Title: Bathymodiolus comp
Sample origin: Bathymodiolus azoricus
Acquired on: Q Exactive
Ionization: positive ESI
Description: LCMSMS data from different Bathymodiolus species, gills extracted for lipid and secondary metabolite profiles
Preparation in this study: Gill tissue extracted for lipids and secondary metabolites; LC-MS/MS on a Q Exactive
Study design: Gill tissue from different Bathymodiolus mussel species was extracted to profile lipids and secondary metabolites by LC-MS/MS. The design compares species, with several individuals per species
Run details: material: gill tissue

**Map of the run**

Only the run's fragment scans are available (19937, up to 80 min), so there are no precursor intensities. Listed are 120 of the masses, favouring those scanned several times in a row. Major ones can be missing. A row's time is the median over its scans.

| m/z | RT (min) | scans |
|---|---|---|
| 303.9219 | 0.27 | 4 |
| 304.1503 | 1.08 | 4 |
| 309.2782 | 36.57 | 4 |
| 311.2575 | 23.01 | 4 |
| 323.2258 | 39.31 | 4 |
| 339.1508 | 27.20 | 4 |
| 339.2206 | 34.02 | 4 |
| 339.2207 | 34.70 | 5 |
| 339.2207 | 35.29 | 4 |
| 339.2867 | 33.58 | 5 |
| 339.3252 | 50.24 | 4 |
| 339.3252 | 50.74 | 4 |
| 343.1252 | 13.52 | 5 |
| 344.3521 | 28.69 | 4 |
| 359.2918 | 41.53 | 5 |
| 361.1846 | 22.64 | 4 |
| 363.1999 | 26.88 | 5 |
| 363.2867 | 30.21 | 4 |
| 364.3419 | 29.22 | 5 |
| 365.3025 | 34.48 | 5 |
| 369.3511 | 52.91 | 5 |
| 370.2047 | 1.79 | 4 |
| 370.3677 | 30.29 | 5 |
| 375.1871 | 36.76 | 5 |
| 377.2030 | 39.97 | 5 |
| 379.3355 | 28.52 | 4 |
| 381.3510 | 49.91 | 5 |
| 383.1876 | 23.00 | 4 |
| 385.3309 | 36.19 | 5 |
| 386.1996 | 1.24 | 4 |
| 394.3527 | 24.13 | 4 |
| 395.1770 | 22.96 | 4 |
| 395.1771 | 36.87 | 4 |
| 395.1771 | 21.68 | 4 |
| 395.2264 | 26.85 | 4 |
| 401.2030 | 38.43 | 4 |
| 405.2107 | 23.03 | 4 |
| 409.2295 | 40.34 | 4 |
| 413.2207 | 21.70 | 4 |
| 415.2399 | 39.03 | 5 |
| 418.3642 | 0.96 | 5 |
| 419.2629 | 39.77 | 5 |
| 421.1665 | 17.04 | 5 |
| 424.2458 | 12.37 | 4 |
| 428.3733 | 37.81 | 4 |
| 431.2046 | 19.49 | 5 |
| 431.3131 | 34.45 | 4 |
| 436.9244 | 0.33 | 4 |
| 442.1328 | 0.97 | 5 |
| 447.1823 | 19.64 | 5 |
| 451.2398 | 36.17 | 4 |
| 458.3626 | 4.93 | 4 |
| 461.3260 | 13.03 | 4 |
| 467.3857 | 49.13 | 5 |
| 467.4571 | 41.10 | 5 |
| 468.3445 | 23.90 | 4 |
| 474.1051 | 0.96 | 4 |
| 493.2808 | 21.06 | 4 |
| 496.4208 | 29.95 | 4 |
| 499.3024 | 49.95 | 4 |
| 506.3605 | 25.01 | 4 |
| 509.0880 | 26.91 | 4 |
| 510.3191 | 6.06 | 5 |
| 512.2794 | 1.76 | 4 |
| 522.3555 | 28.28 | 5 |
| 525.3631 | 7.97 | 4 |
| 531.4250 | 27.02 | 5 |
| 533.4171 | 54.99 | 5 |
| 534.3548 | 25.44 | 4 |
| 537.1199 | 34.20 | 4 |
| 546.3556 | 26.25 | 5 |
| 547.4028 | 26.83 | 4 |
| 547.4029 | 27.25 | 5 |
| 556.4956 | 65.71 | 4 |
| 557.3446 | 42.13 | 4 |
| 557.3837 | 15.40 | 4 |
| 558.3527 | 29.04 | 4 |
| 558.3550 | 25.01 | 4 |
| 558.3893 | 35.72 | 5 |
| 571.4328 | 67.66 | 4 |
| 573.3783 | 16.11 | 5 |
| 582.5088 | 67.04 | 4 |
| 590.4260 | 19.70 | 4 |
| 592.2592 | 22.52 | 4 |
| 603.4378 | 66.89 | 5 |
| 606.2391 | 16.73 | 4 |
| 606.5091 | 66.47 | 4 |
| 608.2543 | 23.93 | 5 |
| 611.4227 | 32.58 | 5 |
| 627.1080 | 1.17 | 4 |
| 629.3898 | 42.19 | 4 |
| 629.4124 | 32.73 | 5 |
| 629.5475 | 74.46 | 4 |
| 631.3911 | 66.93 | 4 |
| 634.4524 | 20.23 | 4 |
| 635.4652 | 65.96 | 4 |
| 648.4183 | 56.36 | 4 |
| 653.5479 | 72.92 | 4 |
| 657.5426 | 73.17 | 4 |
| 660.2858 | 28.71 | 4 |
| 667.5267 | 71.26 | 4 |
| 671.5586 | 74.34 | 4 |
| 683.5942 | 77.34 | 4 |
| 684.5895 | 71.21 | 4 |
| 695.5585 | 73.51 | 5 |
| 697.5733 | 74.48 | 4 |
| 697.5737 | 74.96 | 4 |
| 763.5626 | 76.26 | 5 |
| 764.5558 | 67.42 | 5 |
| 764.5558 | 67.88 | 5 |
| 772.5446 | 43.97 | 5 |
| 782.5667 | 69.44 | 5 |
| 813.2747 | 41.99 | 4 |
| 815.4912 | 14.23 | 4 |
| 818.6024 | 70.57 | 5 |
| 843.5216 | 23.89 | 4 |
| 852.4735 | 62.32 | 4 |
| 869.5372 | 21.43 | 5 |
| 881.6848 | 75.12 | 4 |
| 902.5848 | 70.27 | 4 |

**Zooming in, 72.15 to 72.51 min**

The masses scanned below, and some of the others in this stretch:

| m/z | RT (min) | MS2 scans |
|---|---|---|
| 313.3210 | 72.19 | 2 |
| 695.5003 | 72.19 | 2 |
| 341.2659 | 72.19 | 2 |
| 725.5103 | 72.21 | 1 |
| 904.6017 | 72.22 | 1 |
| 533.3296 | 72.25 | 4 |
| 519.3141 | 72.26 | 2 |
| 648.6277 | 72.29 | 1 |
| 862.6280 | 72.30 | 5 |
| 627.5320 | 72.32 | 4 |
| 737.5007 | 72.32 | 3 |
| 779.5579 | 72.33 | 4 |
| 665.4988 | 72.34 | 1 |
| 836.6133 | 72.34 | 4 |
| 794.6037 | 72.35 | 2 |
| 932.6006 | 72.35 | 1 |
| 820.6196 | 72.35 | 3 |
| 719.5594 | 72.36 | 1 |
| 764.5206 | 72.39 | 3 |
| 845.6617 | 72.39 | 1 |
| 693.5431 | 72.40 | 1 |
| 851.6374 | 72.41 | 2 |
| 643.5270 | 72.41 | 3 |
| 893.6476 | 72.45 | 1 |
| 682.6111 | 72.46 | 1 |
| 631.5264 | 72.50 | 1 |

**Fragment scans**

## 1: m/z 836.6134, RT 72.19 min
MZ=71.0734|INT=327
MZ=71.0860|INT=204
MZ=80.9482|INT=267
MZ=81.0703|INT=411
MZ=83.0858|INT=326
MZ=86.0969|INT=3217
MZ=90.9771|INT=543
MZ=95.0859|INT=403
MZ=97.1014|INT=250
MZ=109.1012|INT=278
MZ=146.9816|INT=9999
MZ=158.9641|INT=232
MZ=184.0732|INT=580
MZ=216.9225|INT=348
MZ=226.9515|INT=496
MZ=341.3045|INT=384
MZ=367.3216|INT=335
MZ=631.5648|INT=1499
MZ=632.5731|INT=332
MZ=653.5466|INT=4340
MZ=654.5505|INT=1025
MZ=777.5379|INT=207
Likely formula C46H88NO8P ([M+Na]+, ion C46H88NNaO8P+).
Assigned peaks:
81.0703 C6H9+
86.0969 C5H12N+
95.0859 C7H11+
146.9816 C2H5NaO4P+
631.5648 C39H76NaO4+

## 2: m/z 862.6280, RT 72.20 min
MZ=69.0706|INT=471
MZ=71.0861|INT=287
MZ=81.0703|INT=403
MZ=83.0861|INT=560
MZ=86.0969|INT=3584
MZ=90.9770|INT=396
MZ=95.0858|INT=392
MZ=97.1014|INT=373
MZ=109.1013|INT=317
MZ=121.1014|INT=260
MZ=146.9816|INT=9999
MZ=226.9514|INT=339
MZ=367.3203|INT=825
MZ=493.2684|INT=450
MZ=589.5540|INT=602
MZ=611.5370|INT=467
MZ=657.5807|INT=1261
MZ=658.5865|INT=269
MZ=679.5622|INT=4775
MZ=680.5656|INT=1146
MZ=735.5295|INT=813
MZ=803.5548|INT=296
Tentative composition C48H90NNaO8P+.
Assigned peaks:
69.0706 C5H9+
81.0703 C6H9+
83.0861 C6H11+
86.0969 C5H12N+
146.9816 C2H5NaO4P+
367.3203 C21H44NaO3+
493.2684 C25H43NaO6P+
589.5540 C37H74NaO3+
611.5370 C39H72NaO3+
657.5807 C41H78NaO4+
735.5295 C41H77NaO7P+

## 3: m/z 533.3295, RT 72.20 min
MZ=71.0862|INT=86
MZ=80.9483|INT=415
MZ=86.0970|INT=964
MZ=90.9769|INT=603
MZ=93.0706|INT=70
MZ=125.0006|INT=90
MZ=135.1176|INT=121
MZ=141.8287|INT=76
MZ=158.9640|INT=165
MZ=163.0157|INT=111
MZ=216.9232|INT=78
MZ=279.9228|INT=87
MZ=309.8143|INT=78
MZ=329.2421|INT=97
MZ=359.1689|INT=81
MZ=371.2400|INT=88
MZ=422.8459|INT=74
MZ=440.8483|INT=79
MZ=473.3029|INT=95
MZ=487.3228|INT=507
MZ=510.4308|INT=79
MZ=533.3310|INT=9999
Fragments with one fitting formula: 135.1176 C10H15+, 93.0706 C7H9+, 86.0970 C5H12N+, 71.0862 C5H11+. Commonly read as 86.0970 (leucine or isoleucine immonium), though other structures fit.

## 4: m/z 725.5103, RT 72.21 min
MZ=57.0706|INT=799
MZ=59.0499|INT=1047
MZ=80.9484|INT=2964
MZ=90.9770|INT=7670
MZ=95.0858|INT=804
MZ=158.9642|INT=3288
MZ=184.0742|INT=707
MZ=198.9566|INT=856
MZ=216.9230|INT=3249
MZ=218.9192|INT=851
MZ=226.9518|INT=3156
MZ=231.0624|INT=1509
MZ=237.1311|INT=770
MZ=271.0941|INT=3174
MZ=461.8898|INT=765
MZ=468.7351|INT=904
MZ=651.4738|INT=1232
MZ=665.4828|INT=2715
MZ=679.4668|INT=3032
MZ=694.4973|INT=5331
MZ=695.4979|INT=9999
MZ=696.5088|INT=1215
Fragments with one fitting formula: 95.0858 C7H11+, 59.0499 C3H7O+, 57.0706 C4H9+.

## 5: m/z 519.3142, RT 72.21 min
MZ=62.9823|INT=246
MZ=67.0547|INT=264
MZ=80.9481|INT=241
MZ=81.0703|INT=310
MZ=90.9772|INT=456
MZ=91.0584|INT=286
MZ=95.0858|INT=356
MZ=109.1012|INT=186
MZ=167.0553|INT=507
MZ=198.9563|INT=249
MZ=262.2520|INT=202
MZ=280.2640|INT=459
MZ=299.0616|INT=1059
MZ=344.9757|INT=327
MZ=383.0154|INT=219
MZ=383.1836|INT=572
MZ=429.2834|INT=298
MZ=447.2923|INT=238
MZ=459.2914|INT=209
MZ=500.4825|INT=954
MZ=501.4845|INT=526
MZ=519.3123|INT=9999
Fragments with one fitting formula: 109.1012 C8H13+, 95.0858 C7H11+, 81.0703 C6H9+, 67.0547 C5H7+.

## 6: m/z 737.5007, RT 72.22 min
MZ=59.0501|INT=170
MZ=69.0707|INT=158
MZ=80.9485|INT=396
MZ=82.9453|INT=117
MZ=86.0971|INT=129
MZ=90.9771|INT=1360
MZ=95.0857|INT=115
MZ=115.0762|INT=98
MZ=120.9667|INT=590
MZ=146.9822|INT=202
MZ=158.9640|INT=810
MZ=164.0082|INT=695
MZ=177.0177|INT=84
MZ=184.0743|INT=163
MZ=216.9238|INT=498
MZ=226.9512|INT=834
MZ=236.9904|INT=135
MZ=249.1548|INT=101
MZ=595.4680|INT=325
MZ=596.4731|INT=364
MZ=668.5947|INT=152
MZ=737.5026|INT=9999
Fragments with one fitting formula: 115.0762 C6H11O2+, 95.0857 C7H11+, 86.0971 C5H12N+, 69.0707 C5H9+.

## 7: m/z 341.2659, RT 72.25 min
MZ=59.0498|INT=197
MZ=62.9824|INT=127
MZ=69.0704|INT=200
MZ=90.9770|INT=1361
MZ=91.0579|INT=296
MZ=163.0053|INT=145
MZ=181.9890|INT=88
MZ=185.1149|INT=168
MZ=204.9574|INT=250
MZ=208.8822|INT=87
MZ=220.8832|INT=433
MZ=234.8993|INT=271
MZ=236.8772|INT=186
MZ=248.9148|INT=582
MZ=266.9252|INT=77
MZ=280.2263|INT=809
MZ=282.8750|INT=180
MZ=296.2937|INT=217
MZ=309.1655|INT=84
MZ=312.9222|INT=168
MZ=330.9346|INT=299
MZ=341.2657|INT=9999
Fragments with one fitting formula: 69.0704 C5H9+, 59.0498 C3H7O+.

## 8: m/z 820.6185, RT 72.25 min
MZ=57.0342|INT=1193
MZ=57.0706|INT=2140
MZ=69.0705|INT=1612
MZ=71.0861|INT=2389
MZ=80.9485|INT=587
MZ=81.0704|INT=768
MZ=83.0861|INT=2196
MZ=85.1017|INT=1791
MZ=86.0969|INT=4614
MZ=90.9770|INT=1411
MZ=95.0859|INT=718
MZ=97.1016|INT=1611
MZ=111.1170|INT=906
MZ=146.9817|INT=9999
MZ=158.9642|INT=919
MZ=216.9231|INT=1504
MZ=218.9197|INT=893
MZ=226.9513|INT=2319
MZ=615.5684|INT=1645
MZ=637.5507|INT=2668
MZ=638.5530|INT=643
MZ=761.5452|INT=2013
Tentatively the lipid PC O-38:3 (C46H88NO7P, [M+Na]+).
Assigned peaks:
57.0342 C3H5O+
57.0706 C4H9+
69.0705 C5H9+
71.0861 C5H11+
81.0704 C6H9+
83.0861 C6H11+
85.1017 C6H13+
86.0969 C5H12N+
95.0859 C7H11+
97.1016 C7H13+
111.1170 C8H15+
146.9817 C2H5NaO4P+
615.5684 C39H76NaO3+
761.5452 C43H79NaO7P+ loss of C3H9N

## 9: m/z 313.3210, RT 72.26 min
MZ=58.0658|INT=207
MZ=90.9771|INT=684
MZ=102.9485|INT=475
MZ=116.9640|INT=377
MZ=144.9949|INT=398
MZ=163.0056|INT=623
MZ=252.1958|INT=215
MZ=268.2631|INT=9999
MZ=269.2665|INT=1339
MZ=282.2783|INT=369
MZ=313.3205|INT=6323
Likely formula C19H40N2O ([M+H]+, ion C19H41N2O+).

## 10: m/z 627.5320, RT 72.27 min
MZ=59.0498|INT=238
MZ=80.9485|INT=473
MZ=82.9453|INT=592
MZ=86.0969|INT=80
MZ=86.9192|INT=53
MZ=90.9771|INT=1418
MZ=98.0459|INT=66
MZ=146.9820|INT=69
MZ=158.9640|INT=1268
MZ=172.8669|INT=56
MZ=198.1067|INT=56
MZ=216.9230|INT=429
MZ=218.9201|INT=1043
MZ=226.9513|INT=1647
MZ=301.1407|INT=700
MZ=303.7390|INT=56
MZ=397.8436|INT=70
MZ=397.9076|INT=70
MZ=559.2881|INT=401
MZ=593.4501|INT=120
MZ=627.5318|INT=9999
Likely inorganic or metal-containing ion.

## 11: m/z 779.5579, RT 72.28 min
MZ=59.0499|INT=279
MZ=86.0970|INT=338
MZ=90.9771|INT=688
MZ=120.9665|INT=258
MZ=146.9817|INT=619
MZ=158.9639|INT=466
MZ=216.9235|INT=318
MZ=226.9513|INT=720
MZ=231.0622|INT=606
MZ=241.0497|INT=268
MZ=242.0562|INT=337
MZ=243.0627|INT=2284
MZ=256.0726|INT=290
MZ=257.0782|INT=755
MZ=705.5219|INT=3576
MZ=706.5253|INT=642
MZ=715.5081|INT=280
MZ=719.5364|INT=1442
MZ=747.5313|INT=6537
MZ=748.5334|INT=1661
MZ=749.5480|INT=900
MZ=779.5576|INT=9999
Neutral losses: CH2O to 749.5480. Fragments with one fitting formula: 86.0970 C5H12N+.

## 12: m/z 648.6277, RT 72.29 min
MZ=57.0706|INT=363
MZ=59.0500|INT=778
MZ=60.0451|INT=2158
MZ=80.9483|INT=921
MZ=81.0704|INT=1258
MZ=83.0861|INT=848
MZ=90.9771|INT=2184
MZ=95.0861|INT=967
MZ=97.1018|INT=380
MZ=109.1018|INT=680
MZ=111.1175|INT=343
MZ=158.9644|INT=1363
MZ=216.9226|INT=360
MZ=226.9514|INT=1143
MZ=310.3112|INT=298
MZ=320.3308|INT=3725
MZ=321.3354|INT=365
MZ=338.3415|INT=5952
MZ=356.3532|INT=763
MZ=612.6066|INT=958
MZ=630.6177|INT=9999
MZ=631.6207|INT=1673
Tentatively the lipid Cer 42:2;O2 (C42H81NO3, [M+H]+).
Assigned peaks:
59.0500 C3H7O+
60.0451 C2H6NO+
81.0704 C6H9+
83.0861 C6H11+
95.0861 C7H11+
109.1018 C8H13+
320.3308 C22H42N+
338.3415 C22H44NO+
356.3532 C22H46NO2+
630.6177 C42H80NO2+ loss of H2O

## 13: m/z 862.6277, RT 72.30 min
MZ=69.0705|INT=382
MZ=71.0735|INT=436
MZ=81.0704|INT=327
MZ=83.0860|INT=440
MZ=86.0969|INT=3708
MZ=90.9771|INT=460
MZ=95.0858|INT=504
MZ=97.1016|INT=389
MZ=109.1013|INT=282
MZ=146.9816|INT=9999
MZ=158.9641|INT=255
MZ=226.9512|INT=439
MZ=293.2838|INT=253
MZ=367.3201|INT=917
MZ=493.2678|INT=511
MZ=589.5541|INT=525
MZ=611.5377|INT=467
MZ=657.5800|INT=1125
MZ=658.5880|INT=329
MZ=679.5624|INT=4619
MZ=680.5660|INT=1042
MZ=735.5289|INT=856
Tentative composition C48H90NNaO8P+.
Assigned peaks:
83.0860 C6H11+
86.0969 C5H12N+
95.0858 C7H11+
146.9816 C2H5NaO4P+
367.3201 C21H44NaO3+
589.5541 C37H74NaO3+
611.5377 C39H72NaO3+
657.5800 C41H78NaO4+

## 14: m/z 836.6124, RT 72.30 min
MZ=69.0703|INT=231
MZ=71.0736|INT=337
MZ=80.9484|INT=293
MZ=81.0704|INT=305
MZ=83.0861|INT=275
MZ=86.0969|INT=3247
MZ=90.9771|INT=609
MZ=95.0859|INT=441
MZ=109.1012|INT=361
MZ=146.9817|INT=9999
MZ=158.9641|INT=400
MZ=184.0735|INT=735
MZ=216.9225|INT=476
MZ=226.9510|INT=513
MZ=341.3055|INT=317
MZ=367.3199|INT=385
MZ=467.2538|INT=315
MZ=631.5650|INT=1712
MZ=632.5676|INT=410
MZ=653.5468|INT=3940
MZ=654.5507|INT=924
Likely formula C46H88NO8P ([M+Na]+, ion C46H88NNaO8P+).
Assigned peaks:
86.0969 C5H12N+
95.0859 C7H11+
146.9817 C2H5NaO4P+
631.5650 C39H76NaO4+

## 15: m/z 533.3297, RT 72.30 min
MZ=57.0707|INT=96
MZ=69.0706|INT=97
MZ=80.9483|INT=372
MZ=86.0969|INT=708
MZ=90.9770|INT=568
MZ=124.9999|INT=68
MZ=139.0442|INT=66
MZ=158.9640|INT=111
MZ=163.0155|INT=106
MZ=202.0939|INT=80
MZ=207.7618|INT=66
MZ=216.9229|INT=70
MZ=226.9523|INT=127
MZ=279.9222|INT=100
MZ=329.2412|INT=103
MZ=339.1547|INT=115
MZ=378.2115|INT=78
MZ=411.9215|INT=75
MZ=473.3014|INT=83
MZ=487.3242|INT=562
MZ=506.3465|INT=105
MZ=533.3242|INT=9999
Fragments with one fitting formula: 86.0969 C5H12N+, 69.0706 C5H9+. Commonly read as 86.0969 (leucine or isoleucine immonium), though other structures fit.

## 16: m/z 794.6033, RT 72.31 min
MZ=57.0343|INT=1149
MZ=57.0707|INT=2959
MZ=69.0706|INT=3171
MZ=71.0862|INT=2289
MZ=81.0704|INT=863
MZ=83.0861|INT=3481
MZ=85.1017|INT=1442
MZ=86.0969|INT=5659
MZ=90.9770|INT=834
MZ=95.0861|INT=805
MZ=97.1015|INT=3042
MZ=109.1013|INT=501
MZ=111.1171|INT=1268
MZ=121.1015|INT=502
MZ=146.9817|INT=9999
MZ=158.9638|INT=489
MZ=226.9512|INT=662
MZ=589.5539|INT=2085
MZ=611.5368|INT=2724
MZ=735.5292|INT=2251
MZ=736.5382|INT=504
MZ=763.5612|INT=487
Fragments with one fitting formula: 121.1015 C9H13+, 111.1171 C8H15+, 109.1013 C8H13+, 97.1015 C7H13+, 95.0861 C7H11+, 86.0969 C5H12N+, 85.1017 C6H13+, 83.0861 C6H11+, 81.0704 C6H9+, 71.0862 C5H11+, 69.0706 C5H9+. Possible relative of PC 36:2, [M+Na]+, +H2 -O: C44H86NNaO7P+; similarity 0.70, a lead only.

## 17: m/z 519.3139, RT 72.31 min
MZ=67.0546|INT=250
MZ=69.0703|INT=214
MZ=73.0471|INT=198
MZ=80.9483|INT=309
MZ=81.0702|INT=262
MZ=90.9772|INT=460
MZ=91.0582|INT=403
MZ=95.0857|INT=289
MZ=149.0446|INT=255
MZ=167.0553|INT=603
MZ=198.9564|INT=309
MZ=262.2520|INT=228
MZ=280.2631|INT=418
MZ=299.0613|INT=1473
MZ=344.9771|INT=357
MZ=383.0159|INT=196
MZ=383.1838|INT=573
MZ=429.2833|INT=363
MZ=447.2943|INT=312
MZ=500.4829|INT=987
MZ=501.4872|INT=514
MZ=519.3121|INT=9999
Fragments with one fitting formula: 95.0857 C7H11+, 81.0702 C6H9+, 69.0703 C5H9+, 67.0546 C5H7+.

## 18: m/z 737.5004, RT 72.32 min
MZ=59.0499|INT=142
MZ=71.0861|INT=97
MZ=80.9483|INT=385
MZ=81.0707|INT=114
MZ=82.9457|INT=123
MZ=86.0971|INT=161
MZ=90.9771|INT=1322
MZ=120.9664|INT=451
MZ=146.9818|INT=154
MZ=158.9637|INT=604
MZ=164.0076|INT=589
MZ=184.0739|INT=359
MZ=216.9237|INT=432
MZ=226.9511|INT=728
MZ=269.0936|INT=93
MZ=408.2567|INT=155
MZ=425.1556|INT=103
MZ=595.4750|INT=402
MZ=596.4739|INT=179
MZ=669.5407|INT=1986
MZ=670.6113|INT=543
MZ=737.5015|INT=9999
Fragments with one fitting formula: 86.0971 C5H12N+, 81.0707 C6H9+, 59.0499 C3H7O+.

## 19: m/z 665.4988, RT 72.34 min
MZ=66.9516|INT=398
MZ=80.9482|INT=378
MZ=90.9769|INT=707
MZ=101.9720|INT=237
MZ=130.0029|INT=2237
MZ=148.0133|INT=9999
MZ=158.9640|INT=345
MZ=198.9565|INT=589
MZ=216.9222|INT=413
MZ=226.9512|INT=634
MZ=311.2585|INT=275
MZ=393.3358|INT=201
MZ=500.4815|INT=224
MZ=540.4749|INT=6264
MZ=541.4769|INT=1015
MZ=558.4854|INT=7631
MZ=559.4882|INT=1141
Likely formula C36H71N2O5P ([M+Na]+, ion C36H71N2NaO5P+). This ion alone may not settle the call.
Assigned peaks:
148.0133 C2H8NNaO3P+
540.4749 C34H63NNaO2+

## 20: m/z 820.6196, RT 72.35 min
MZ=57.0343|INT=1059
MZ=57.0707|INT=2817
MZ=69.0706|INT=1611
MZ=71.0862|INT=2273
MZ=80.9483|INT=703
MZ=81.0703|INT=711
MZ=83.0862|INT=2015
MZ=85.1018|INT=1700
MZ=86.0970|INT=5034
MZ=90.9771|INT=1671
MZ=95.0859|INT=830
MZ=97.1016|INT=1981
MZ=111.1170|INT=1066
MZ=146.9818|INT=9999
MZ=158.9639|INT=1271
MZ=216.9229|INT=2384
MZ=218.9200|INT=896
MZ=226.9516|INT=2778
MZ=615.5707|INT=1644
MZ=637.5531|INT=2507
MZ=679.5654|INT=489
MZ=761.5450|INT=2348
Tentatively the lipid PC O-38:3 (C46H88NO7P, [M+Na]+).
Assigned peaks:
57.0343 C3H5O+
57.0707 C4H9+
69.0706 C5H9+
71.0862 C5H11+
81.0703 C6H9+
83.0862 C6H11+
85.1018 C6H13+
86.0970 C5H12N+
95.0859 C7H11+
97.1016 C7H13+
111.1170 C8H15+
146.9818 C2H5NaO4P+
761.5450 C43H79NaO7P+ loss of C3H9N

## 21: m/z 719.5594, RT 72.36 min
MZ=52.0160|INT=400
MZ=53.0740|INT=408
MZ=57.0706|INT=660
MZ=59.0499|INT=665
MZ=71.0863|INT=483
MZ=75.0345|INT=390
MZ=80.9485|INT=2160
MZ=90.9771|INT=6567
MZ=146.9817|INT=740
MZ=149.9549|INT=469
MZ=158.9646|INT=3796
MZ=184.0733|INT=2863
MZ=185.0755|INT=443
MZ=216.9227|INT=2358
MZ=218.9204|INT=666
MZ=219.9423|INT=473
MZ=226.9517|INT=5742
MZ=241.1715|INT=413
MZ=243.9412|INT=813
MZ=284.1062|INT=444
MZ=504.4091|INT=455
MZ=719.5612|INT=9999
Fragments with one fitting formula: 71.0863 C5H11+, 59.0499 C3H7O+, 57.0706 C4H9+.

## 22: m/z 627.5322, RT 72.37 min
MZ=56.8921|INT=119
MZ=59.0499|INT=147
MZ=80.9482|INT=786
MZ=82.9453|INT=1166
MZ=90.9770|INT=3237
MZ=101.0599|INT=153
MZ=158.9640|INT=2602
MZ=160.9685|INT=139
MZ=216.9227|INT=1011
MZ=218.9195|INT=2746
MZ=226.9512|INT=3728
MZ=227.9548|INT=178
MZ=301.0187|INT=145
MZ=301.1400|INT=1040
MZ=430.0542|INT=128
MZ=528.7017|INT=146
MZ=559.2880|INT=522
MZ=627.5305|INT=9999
Likely inorganic or metal-containing ion.

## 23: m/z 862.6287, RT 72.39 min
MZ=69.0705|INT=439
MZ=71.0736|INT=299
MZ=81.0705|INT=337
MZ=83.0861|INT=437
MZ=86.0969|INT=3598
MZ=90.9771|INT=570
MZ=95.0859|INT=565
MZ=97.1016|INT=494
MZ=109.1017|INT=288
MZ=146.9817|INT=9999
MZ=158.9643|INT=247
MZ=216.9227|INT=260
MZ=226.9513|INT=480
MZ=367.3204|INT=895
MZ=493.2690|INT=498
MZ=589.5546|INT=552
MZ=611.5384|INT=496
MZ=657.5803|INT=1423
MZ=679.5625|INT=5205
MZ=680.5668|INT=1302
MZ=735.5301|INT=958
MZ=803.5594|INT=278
Tentative composition C48H90NNaO8P+.
Assigned peaks:
69.0705 C5H9+
83.0861 C6H11+
86.0969 C5H12N+
95.0859 C7H11+
97.1016 C7H13+
146.9817 C2H5NaO4P+
493.2690 C25H43NaO6P+
589.5546 C37H74NaO3+
611.5384 C39H72NaO3+
657.5803 C41H78NaO4+
735.5301 C41H77NaO7P+

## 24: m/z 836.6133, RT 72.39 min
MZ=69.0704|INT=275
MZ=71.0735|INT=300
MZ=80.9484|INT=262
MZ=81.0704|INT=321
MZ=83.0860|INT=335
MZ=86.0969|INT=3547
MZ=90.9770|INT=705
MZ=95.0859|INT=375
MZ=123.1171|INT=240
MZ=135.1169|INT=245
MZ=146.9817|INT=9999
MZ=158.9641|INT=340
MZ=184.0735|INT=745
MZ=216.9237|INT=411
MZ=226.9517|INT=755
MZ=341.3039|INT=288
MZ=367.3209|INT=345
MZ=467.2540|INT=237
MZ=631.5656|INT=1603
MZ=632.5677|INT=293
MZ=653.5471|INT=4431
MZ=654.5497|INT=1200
Likely formula C46H88NO8P ([M+Na]+, ion C46H88NNaO8P+). Likely class: Glycerophospholipids.
Assigned peaks:
86.0969 C5H12N+
146.9817 C2H5NaO4P+

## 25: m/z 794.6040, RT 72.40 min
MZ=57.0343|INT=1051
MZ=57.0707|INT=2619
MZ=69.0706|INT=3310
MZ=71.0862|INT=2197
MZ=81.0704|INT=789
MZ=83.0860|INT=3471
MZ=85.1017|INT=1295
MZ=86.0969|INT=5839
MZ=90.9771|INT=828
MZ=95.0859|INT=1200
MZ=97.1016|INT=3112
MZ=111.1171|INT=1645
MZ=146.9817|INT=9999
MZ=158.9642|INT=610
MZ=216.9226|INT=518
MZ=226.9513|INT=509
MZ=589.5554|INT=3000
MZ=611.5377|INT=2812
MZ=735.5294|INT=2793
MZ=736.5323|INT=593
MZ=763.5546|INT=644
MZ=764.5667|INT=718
Fragments with one fitting formula: 111.1171 C8H15+, 97.1016 C7H13+, 95.0859 C7H11+, 86.0969 C5H12N+, 85.1017 C6H13+, 83.0860 C6H11+, 81.0704 C6H9+, 71.0862 C5H11+, 69.0706 C5H9+. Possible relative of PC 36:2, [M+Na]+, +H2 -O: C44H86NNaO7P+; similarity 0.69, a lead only.

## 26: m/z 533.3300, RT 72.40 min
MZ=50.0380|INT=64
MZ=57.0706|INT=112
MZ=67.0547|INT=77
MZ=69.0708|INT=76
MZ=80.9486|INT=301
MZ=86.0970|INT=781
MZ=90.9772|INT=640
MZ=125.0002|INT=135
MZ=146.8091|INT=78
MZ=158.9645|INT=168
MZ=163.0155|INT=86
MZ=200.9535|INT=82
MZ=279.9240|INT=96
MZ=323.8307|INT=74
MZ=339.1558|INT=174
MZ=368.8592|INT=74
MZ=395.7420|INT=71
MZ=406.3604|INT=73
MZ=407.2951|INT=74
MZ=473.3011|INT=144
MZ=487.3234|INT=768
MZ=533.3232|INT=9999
Fragments with one fitting formula: 86.0970 C5H12N+, 67.0547 C5H7+, 57.0706 C4H9+. Commonly read as 86.0970 (leucine or isoleucine immonium), though other structures fit.

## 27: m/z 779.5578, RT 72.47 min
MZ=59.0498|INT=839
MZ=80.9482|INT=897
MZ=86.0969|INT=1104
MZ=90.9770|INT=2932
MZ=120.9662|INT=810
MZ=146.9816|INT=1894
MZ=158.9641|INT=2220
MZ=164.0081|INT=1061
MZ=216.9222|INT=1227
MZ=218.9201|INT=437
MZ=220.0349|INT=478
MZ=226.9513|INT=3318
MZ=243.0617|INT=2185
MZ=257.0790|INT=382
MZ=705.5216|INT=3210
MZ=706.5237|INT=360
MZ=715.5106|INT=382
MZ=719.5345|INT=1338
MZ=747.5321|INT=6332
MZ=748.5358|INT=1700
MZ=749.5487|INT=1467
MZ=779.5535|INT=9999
Neutral losses: CH2O to 749.5487, CH4O to 747.5321. Fragments with one fitting formula: 86.0969 C5H12N+, 59.0498 C3H7O+.

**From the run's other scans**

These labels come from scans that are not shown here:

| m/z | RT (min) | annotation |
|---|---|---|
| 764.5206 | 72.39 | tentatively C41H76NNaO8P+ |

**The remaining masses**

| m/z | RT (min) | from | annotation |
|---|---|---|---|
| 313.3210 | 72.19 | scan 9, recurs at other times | probably C19H40N2O [M+H]+ (perhaps background, or a peak's tail) |
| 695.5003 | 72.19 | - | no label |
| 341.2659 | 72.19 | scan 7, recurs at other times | no label (perhaps background, or a peak's tail) |
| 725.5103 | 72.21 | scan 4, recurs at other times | no label (perhaps background, or a peak's tail) |
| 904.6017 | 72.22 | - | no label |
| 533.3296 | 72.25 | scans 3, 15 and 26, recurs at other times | no label (perhaps background, or a peak's tail) |
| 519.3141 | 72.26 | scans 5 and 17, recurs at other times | no label (perhaps background, or a peak's tail) |
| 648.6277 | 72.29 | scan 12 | tentatively Cer 42:2;O2, C42H81NO3 [M+H]+ |
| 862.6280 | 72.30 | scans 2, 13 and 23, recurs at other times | tentatively C48H90NNaO8P+ (perhaps background, or a peak's tail) |
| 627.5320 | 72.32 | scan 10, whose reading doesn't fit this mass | no label |
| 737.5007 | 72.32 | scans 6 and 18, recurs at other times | no label (perhaps background, or a peak's tail) |
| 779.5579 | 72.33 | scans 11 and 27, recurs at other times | no label (perhaps background, or a peak's tail) |
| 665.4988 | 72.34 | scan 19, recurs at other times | probably C36H71N2O5P [M+Na]+ (perhaps background, or a peak's tail) |
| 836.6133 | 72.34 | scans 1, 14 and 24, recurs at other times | probably C46H88NO8P [M+Na]+ (perhaps background, or a peak's tail) |
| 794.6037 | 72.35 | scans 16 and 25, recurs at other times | no label (perhaps background, or a peak's tail) |
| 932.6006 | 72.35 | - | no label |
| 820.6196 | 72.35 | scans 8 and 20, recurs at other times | tentatively PC O-38:3, C46H88NO7P [M+Na]+ (perhaps background, or a peak's tail) |
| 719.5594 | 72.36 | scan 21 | no label |
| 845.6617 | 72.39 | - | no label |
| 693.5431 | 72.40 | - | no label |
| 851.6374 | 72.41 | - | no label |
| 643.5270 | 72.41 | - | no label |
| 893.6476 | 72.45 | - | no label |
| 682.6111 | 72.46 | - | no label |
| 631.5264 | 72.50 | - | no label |